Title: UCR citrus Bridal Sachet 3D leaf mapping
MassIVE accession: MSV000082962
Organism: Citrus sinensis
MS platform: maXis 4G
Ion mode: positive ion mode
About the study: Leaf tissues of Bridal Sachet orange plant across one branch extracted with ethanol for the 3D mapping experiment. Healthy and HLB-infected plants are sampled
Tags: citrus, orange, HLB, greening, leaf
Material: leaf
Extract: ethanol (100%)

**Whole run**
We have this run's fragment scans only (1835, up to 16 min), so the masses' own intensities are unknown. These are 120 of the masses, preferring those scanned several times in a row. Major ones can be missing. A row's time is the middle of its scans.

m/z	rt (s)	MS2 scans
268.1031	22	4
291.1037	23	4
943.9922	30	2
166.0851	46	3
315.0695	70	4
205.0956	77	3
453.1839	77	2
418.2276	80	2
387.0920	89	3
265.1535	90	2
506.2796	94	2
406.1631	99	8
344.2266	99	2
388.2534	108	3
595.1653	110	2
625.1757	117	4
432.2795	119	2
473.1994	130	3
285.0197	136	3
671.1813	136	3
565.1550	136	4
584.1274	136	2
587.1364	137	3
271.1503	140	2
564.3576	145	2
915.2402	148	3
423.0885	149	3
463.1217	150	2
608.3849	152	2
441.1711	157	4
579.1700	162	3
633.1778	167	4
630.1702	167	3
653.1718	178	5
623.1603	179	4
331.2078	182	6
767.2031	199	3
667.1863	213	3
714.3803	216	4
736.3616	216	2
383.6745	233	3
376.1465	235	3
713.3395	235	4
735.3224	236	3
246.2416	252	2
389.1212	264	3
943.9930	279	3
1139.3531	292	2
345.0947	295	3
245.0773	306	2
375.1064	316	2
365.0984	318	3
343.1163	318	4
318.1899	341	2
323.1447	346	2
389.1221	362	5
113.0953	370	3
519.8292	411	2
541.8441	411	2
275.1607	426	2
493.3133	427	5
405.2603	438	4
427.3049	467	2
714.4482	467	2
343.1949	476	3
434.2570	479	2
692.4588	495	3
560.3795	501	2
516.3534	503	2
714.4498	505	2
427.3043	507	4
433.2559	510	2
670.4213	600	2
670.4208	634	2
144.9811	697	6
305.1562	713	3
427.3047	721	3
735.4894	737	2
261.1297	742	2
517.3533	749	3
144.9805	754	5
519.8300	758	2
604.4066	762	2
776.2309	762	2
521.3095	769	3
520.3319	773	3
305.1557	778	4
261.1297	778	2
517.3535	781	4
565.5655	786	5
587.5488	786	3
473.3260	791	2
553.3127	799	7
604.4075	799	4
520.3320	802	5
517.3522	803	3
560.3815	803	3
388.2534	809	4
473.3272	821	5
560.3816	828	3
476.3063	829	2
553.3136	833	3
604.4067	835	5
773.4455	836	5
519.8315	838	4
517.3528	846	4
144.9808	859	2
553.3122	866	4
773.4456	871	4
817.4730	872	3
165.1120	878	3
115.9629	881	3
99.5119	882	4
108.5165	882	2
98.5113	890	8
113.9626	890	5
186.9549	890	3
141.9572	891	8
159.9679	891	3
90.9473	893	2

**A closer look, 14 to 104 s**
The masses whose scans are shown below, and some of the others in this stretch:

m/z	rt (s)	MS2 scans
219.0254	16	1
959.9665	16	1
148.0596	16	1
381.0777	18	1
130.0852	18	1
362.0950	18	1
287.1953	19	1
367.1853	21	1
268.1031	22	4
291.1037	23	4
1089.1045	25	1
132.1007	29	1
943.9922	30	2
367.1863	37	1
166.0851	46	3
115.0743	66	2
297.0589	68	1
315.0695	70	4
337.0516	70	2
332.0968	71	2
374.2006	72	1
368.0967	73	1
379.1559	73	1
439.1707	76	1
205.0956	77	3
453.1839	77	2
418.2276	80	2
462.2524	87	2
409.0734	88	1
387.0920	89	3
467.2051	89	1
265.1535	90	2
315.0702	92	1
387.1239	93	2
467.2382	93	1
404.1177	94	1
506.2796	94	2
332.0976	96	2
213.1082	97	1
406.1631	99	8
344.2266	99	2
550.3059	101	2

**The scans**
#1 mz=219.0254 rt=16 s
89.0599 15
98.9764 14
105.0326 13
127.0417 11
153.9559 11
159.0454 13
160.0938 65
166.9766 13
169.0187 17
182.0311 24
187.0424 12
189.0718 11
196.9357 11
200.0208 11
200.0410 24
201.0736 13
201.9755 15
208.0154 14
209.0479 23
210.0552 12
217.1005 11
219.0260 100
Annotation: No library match. No formula scored well.

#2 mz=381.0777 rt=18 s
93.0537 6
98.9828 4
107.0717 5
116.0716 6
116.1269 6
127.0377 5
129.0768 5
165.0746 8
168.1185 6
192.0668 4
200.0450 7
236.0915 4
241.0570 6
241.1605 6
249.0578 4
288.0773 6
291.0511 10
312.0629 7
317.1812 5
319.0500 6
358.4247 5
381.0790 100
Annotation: Ion formula probably C12H22KO11+. Another ion of the same compound would help confirm this.

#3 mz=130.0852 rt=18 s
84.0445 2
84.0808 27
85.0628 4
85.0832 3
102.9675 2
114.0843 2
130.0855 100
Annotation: Ion C6H12NO2+, likely [M+H]+ of C6H11NO2; structure open. A better scan would help confirm this.
Annotated peaks: 84.0445 = C4H6NO+ loss of C2H6O | 84.0808 = C5H10N+ loss of CH2O2 | 130.0855 = precursor
Possible structures for C6H11NO2 [M+H]+ (probability): cycloleucine, NC1(C(=O)O)CCCC1, p=0.08 | Pipecolic acid, O=C(O)C1CCCCN1, p=0.04 | not listed, p=0.88

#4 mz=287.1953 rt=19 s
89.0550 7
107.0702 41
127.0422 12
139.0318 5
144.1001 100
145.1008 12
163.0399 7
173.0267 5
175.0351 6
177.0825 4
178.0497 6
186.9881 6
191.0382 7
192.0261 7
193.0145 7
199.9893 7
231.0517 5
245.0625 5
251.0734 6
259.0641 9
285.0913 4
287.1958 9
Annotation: Ion formula probably C14H27N2O4+. A better scan would help confirm this.
Annotated peaks: 107.0702 = C4H11O3+ | 144.1001 = C7H14NO2+ | 287.1958 = precursor

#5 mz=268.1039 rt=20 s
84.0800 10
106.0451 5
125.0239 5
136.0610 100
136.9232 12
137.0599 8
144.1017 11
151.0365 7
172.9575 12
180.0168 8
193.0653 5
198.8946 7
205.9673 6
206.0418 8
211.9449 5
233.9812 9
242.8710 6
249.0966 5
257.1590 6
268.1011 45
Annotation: Ion C10H14N5O4+, likely [M+H]+ of C10H13N5O4; structure open. A better scan would help confirm this.
Annotated peaks: 84.0800 = C5H10N+ | 125.0239 = C6H5O3+ | 136.0610 = C5H6N5+ | 144.1017 = C7H14NO2+ | 268.1011 = precursor
Possible structures for C10H13N5O4 [M+H]+ (probability): Adenosine, Nc1ncnc2c1ncn2C1OC(CO)C(O)C1O, p=0.19 | not listed, p=0.81

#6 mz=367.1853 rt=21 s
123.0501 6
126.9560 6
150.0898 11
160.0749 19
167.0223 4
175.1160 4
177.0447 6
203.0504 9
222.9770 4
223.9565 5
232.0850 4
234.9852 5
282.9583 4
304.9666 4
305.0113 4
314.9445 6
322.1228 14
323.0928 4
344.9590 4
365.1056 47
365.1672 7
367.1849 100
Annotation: The ion is C18H27N2O6+. A better scan would help confirm this.

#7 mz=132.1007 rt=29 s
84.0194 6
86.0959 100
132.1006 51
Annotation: [M+H]+ of C6H13NO2; a weak lead is Leucine, CC(C)CC(N)C(=O)O or something close to it. Likely class: Carboxylic acids and derivatives. A better scan would help confirm this.
Annotated peaks: 86.0959 = C5H12N+ loss of CH2O2 | 132.1006 = precursor

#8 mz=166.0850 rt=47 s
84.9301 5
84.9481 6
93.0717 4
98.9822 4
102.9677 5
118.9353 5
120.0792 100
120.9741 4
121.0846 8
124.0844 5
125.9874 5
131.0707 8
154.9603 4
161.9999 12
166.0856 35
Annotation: Ion C9H12NO2+, likely [M+H]+ of C9H11NO2; structure open.
Annotated peaks: 120.0792 = C8H10N+ loss of CH2O2 | 166.0856 = precursor
Possible structures for C9H11NO2 [M+H]+ (probability): Phenylalanine, NC(Cc1ccccc1)C(=O)O, p=0.13 | not listed, p=0.87

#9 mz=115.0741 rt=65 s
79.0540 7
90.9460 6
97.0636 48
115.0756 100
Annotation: Ion C6H11O2+, likely [M+H]+ of C6H10O2; structure open. A better scan would help confirm this.
Annotated peaks: 79.0540 = C6H7+ loss of 2 H2O | 97.0636 = C6H9O+ loss of H2O | 115.0756 = precursor
Possible structures for C6H10O2 [M+H]+ (probability): Gamma-Caprolactone, CCC1CCC(=O)O1, p=0.10 | not listed, p=0.90

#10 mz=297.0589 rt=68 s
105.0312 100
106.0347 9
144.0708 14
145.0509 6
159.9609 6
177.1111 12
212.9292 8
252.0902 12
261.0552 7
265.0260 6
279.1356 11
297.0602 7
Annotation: Ion formula probably C13H13O8+. A better scan would help confirm this. Much of the strong signal is not assigned to this ion.

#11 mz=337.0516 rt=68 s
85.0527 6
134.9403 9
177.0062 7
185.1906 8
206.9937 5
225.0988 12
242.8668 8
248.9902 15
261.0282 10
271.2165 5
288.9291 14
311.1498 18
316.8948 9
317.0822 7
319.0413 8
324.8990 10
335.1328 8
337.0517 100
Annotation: The ion is C13H14NaO9+. Another ion of the same compound would help confirm this.

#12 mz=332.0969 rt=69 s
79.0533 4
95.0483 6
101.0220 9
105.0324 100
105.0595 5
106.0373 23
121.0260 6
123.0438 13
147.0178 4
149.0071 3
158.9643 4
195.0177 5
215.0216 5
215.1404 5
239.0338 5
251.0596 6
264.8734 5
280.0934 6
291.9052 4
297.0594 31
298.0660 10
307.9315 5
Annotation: Tentatively 2-benzoyloxy-3,4,5-trihydroxyhexanedioic acid, O=C(OC(C(=O)O)C(O)C(O)C(O)C(=O)O)c1ccccc1 (C13H14O9, [M+NH4]+).
Annotated peaks: 95.0483 = C6H7O+ | 101.0220 = C4H5O3+ | 105.0324 = C7H5O+ | 123.0438 = C7H7O2+ | 297.0594 = C13H13O8+ loss of H2O + NH3
Possible structures for C13H14O9 [M+NH4]+ (probability): 2-benzoyloxy-3,4,5-trihydroxyhexanedioic acid, O=C(OC(C(=O)O)C(O)C(O)C(O)C(=O)O)c1ccccc1, p=0.53 | not listed, p=0.47

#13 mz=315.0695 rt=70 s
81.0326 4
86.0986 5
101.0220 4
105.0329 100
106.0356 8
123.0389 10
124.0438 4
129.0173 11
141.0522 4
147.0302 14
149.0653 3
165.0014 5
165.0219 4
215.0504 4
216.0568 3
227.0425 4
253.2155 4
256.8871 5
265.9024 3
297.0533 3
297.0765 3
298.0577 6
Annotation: Elutes with scan 12, and the two masses fit one molecule, C13H14O9, as [M+NH4]+ there and [M+H]+ here. The ion is then C13H15O9+.
Annotated peaks: 101.0220 = C4H5O3+ | 105.0329 = C7H5O+ | 129.0173 = C5H5O4+ | 165.0014 = C4H5O7+

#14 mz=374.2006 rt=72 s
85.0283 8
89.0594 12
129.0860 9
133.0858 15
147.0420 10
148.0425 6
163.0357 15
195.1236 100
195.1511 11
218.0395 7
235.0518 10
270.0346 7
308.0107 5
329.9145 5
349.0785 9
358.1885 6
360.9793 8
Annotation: [M+NH4]+ of C14H28O10; a weak lead is OCCOCCOCCOCCOC1OC(CO)C(O)C(O)C1O or something close to it. Likely class: Organooxygen compounds. A better scan would help confirm this.
Annotated peaks: 85.0283 = C4H5O2+ | 89.0594 = C4H9O2+ | 133.0858 = C6H13O3+ | 147.0420 = C9H7O2+ | 195.1236 = C8H19O5+

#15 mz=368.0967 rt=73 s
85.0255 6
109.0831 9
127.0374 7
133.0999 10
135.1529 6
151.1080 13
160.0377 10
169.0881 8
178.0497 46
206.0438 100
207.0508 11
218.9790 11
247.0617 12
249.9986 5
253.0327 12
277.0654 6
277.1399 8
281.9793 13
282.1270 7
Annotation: Ion C16H18NO9+, likely [M+H]+ of C16H17NO9; structure open. A better scan would help confirm this.
Annotated peaks: 127.0374 = C6H7O3+ | 133.0999 = C10H13+ | 160.0377 = C9H6NO2+ | 178.0497 = C9H8NO3+ | 206.0438 = C10H8NO4+ | 207.0508 = C7H11O7+ | 253.0327 = C11H9O7+
Possible structures for C16H17NO9 [M+H]+ (probability): Xanthurenate-8-O-glucoside, O=C(O)c1cc(O)c2cccc(OC3OC(CO)C(O)C(O)C3O)c2n1, p=0.15 | not listed, p=0.85

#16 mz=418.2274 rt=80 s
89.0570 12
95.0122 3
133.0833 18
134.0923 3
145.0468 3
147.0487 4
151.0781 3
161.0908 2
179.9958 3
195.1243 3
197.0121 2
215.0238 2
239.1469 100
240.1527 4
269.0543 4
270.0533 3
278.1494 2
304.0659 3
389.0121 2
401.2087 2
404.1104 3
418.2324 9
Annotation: Ion C16H36NO11+, likely [M+NH4]+ of C16H32O11; structure open. Likely class: Organooxygen compounds. A better scan would help confirm this.
Annotated peaks: 239.1469 = C10H23O6+
Possible structures for C16H32O11 [M+NH4]+ (probability): OCCOCCOCCOCCOCCOC1OC(CO)C(O)C(O)C1O (in silico), p=0.18 | not listed, p=0.82

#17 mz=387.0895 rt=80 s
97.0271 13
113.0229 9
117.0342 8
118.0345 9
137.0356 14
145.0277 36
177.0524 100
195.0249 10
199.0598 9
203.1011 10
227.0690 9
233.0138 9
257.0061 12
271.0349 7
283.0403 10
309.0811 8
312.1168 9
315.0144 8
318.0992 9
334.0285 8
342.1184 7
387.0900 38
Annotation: Ion C16H19O11+, likely [M+H]+ of C16H18O11; structure open. A better scan would help confirm this.
Annotated peaks: 97.0271 = C5H5O2+ | 113.0229 = C5H5O3+ | 117.0342 = C8H5O+ | 145.0277 = C9H5O2+ | 177.0524 = C10H9O3+ | 199.0598 = C9H11O5+ | 227.0690 = C14H11O3+ | 387.0900 = precursor
Possible structures for C16H18O11 [M+H]+ (probability): O-Feruloylgalactaric acid, COc1cc(C=CC(=O)OC(C(=O)O)C(O)C(O)C(O)C(=O)O)ccc1O, p=0.26 | not listed, p=0.74

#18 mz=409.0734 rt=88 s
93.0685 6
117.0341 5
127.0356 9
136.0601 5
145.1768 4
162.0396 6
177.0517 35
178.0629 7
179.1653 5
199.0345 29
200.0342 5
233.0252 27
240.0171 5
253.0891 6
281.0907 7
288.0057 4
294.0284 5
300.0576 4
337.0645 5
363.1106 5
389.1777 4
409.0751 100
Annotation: Elutes with scan 17, and together they fit one molecule, C16H18O11, as [M+H]+ there and [M+Na]+ here. The ion is then C16H18NaO11+.
Annotated peaks: 117.0341 = C8H5O+ | 127.0356 = C4H8NaO3+ | 177.0517 = C8H10NaO3+ | 199.0345 = C10H8NaO3+ | 233.0252 = C6H10NaO8+ | 409.0751 = precursor
Possible structures for C16H18O11 [M+Na]+ (probability): O-Feruloylgalactaric acid, COc1cc(C=CC(=O)OC(C(=O)O)C(O)C(O)C(O)C(=O)O)ccc1O, p=0.20 | not listed, p=0.80

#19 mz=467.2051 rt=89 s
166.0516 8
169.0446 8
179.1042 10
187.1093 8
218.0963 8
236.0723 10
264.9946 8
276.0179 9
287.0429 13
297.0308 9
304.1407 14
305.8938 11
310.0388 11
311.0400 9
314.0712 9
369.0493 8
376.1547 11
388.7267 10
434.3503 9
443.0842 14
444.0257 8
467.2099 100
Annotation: The ion is C18H36NaO12+. Another ion of the same compound would help confirm this.

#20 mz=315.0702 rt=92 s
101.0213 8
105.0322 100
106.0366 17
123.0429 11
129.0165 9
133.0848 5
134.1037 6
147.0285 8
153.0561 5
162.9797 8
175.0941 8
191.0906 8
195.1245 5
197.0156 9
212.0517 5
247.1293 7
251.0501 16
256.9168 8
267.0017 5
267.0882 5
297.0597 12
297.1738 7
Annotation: Tentatively 2-benzoyloxy-3,4,5-trihydroxyhexanedioic acid, O=C(OC(C(=O)O)C(O)C(O)C(O)C(=O)O)c1ccccc1 (C13H14O9, [M+H]+). A better scan would help confirm this.
Annotated peaks: 105.0322 = C7H5O+ | 123.0429 = C7H7O2+ | 129.0165 = C5H5O4+ | 147.0285 = C5H7O5+ | 297.0597 = C13H13O8+ loss of H2O
Possible structures for C13H14O9 [M+H]+ (probability): 2-benzoyloxy-3,4,5-trihydroxyhexanedioic acid, O=C(OC(C(=O)O)C(O)C(O)C(O)C(=O)O)c1ccccc1, p=0.59 | not listed, p=0.41

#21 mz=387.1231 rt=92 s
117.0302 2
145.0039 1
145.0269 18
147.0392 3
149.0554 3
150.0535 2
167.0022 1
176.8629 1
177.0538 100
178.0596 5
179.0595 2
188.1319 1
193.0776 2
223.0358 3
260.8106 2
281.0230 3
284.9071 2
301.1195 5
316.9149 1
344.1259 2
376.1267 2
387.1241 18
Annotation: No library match. No formula scored well.

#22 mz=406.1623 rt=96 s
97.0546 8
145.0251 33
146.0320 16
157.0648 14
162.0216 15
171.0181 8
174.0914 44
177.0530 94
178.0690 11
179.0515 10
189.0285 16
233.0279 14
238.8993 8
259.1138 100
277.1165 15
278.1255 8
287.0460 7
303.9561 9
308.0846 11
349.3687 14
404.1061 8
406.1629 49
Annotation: Ion formula probably C24H24NO5+. A better scan would help confirm this.

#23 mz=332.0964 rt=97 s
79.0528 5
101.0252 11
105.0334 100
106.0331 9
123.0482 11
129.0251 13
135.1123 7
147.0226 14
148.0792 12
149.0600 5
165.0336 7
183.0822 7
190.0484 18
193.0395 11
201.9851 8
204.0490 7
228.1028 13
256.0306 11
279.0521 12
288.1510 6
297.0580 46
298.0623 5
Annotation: Comes out with scan 20, and the two masses fit one molecule, C13H14O9, as [M+H]+ there and [M+NH4]+ here. So this ion is probably C13H18NO9+.
Annotated peaks: 79.0528 = C6H7+ | 105.0334 = C7H5O+ | 149.0600 = C9H9O2+ | 190.0484 = C10H8NO3+ | 204.0490 = C7H10NO6+ | 297.0580 = C13H13O8+ loss of H2O + NH3
Possible structures for C13H14O9 [M+NH4]+ (probability): 2-benzoyloxy-3,4,5-trihydroxyhexanedioic acid, O=C(OC(C(=O)O)C(O)C(O)C(O)C(=O)O)c1ccccc1, p=0.45 | O=C(OC(C(O)C(=O)O)C(O)C(O)C(=O)O)c1ccccc1 (in silico), p=0.04 | not listed, p=0.51

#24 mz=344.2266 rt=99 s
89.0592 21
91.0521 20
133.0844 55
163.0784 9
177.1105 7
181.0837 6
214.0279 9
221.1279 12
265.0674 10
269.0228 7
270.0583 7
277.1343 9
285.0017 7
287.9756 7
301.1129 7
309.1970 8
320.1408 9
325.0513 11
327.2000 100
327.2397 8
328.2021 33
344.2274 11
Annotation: Likely heptaethylene glycol, OCCOCCOCCOCCOCCOCCOCCO (C14H30O8, [M+NH4]+). Likely class: Organooxygen compounds. A better scan would help confirm this.
Annotated peaks: 89.0592 = C4H9O2+ | 133.0844 = C6H13O3+ | 177.1105 = C8H17O4+ | 181.0837 = C10H13O3+ | 327.2000 = C14H31O8+ loss of NH3 | 344.2274 = precursor
Possible structures for C14H30O8 [M+NH4]+ (probability): heptaethylene glycol, OCCOCCOCCOCCOCCOCCOCCO, p=0.89 | not listed, p=0.11

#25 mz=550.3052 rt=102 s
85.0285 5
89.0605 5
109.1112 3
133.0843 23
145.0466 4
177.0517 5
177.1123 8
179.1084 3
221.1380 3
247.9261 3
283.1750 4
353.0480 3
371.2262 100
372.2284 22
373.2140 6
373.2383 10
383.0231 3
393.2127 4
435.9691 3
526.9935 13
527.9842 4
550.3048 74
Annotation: Ion formula probably C29H44NO9+. This spectrum alone may not be enough to confirm it.
Annotated peaks: 85.0285 = C4H5O2+ | 89.0605 = C4H9O2+ | 133.0843 = C6H13O3+ | 177.1123 = C8H17O4+ | 283.1750 = C12H27O7+ | 371.2262 = C16H35O9+ | 373.2140 = C26H29O2+ | 393.2127 = C18H33O9+ | 550.3048 = precursor

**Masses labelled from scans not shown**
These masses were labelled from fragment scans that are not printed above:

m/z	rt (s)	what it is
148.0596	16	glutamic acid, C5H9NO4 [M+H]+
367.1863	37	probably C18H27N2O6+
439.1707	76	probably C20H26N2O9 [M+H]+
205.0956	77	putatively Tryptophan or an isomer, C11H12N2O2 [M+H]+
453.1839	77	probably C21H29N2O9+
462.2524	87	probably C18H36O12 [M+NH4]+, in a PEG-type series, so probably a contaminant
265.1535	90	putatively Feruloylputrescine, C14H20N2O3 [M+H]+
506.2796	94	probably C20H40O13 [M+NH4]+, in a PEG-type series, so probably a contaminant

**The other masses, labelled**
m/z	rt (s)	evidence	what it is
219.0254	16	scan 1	unlabelled
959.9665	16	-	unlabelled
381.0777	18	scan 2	tentatively C12H22KO11+
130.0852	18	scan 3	probably C6H11NO2 [M+H]+
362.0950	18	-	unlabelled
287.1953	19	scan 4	tentatively C14H27N2O4+
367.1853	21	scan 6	probably C18H27N2O6+
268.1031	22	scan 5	probably C10H13N5O4 [M+H]+
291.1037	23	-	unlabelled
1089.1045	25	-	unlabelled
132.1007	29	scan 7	tentatively Leucine or an isomer, C6H13NO2 [M+H]+
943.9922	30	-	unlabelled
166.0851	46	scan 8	probably C9H11NO2 [M+H]+
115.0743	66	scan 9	probably C6H10O2 [M+H]+
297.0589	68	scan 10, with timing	probably [M+H-H2O]+ of the molecule that gives 332.0968 (C13H14O9)
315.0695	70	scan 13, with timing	probably [M+H]+ of the molecule that gives 332.0968 (C13H14O9)
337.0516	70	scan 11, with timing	probably [M+Na]+ of the molecule that gives 332.0968 (C13H14O9)
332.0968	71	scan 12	tentatively 2-benzoyloxy-3,4,5-trihydroxyhexanedioic acid, C13H14O9 [M+NH4]+
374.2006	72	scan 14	tentatively OCCOCCOCCOCCOC1OC(CO)C(O)C(O)C1O or an isomer, C14H28O10 [M+NH4]+, usually a lab contaminant
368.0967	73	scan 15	probably C16H17NO9 [M+H]+
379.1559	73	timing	probably [M+Na]+ of the molecule that gives 374.2006 (tentatively OCCOCCOCCOCCOC1OC(CO)C(O)C(O)C1O or an isomer), usually a lab contaminant
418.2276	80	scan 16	probably C16H32O11 [M+NH4]+, in a PEG-type series, so probably a contaminant
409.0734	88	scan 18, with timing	probably [M+Na]+ of the molecule that gives 387.0920 (C16H18O11)
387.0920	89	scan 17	probably C16H18O11 [M+H]+
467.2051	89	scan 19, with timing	probably [M+Na]+ of the molecule that gives 462.2524 (C18H36O12), in a PEG-type series, so probably a contaminant
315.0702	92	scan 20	tentatively 2-benzoyloxy-3,4,5-trihydroxyhexanedioic acid, C13H14O9 [M+H]+
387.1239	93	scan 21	unlabelled
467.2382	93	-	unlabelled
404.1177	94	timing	probably [M+NH4]+ of the molecule that gives 387.0920 (C16H18O11)
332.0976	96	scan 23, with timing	probably [M+NH4]+ of the molecule that gives 315.0702 (C13H14O9)
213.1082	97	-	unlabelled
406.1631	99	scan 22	tentatively C24H24NO5+
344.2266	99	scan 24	likely heptaethylene glycol, C14H30O8 [M+NH4]+, usually a lab contaminant
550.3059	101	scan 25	tentatively C29H44NO9+, in a PEG-type series, so probably a contaminant

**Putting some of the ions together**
- At 71 s, 4 masses probably come from one molecule, tentatively 2-benzoyloxy-3,4,5-trihydroxyhexanedioic acid (C13H14O9): 332.0968 [M+NH4]+, 315.0695 [M+H]+, 337.0516 [M+Na]+ and 297.0589 [M+H-H2O]+.
- At 72 s, 2 masses probably come from one molecule, tentatively OCCOCCOCCOCCOC1OC(CO)C(O)C(O)C1O or an isomer (C14H28O10), usually a lab contaminant: 374.2006 [M+NH4]+ and 379.1559 [M+Na]+.
- At 87 s, 2 masses probably come from one molecule, C18H36O12, in a PEG-type series, so probably a contaminant: 462.2524 [M+NH4]+ and 467.2051 [M+Na]+.
- At 89 s, 3 masses probably come from one molecule, C16H18O11: 387.0920 [M+H]+, 409.0734 [M+Na]+ and 404.1177 [M+NH4]+.
- At 92 s, 2 masses probably come from one molecule, tentatively 2-benzoyloxy-3,4,5-trihydroxyhexanedioic acid (C13H14O9): 315.0702 [M+H]+ and 332.0976 [M+NH4]+.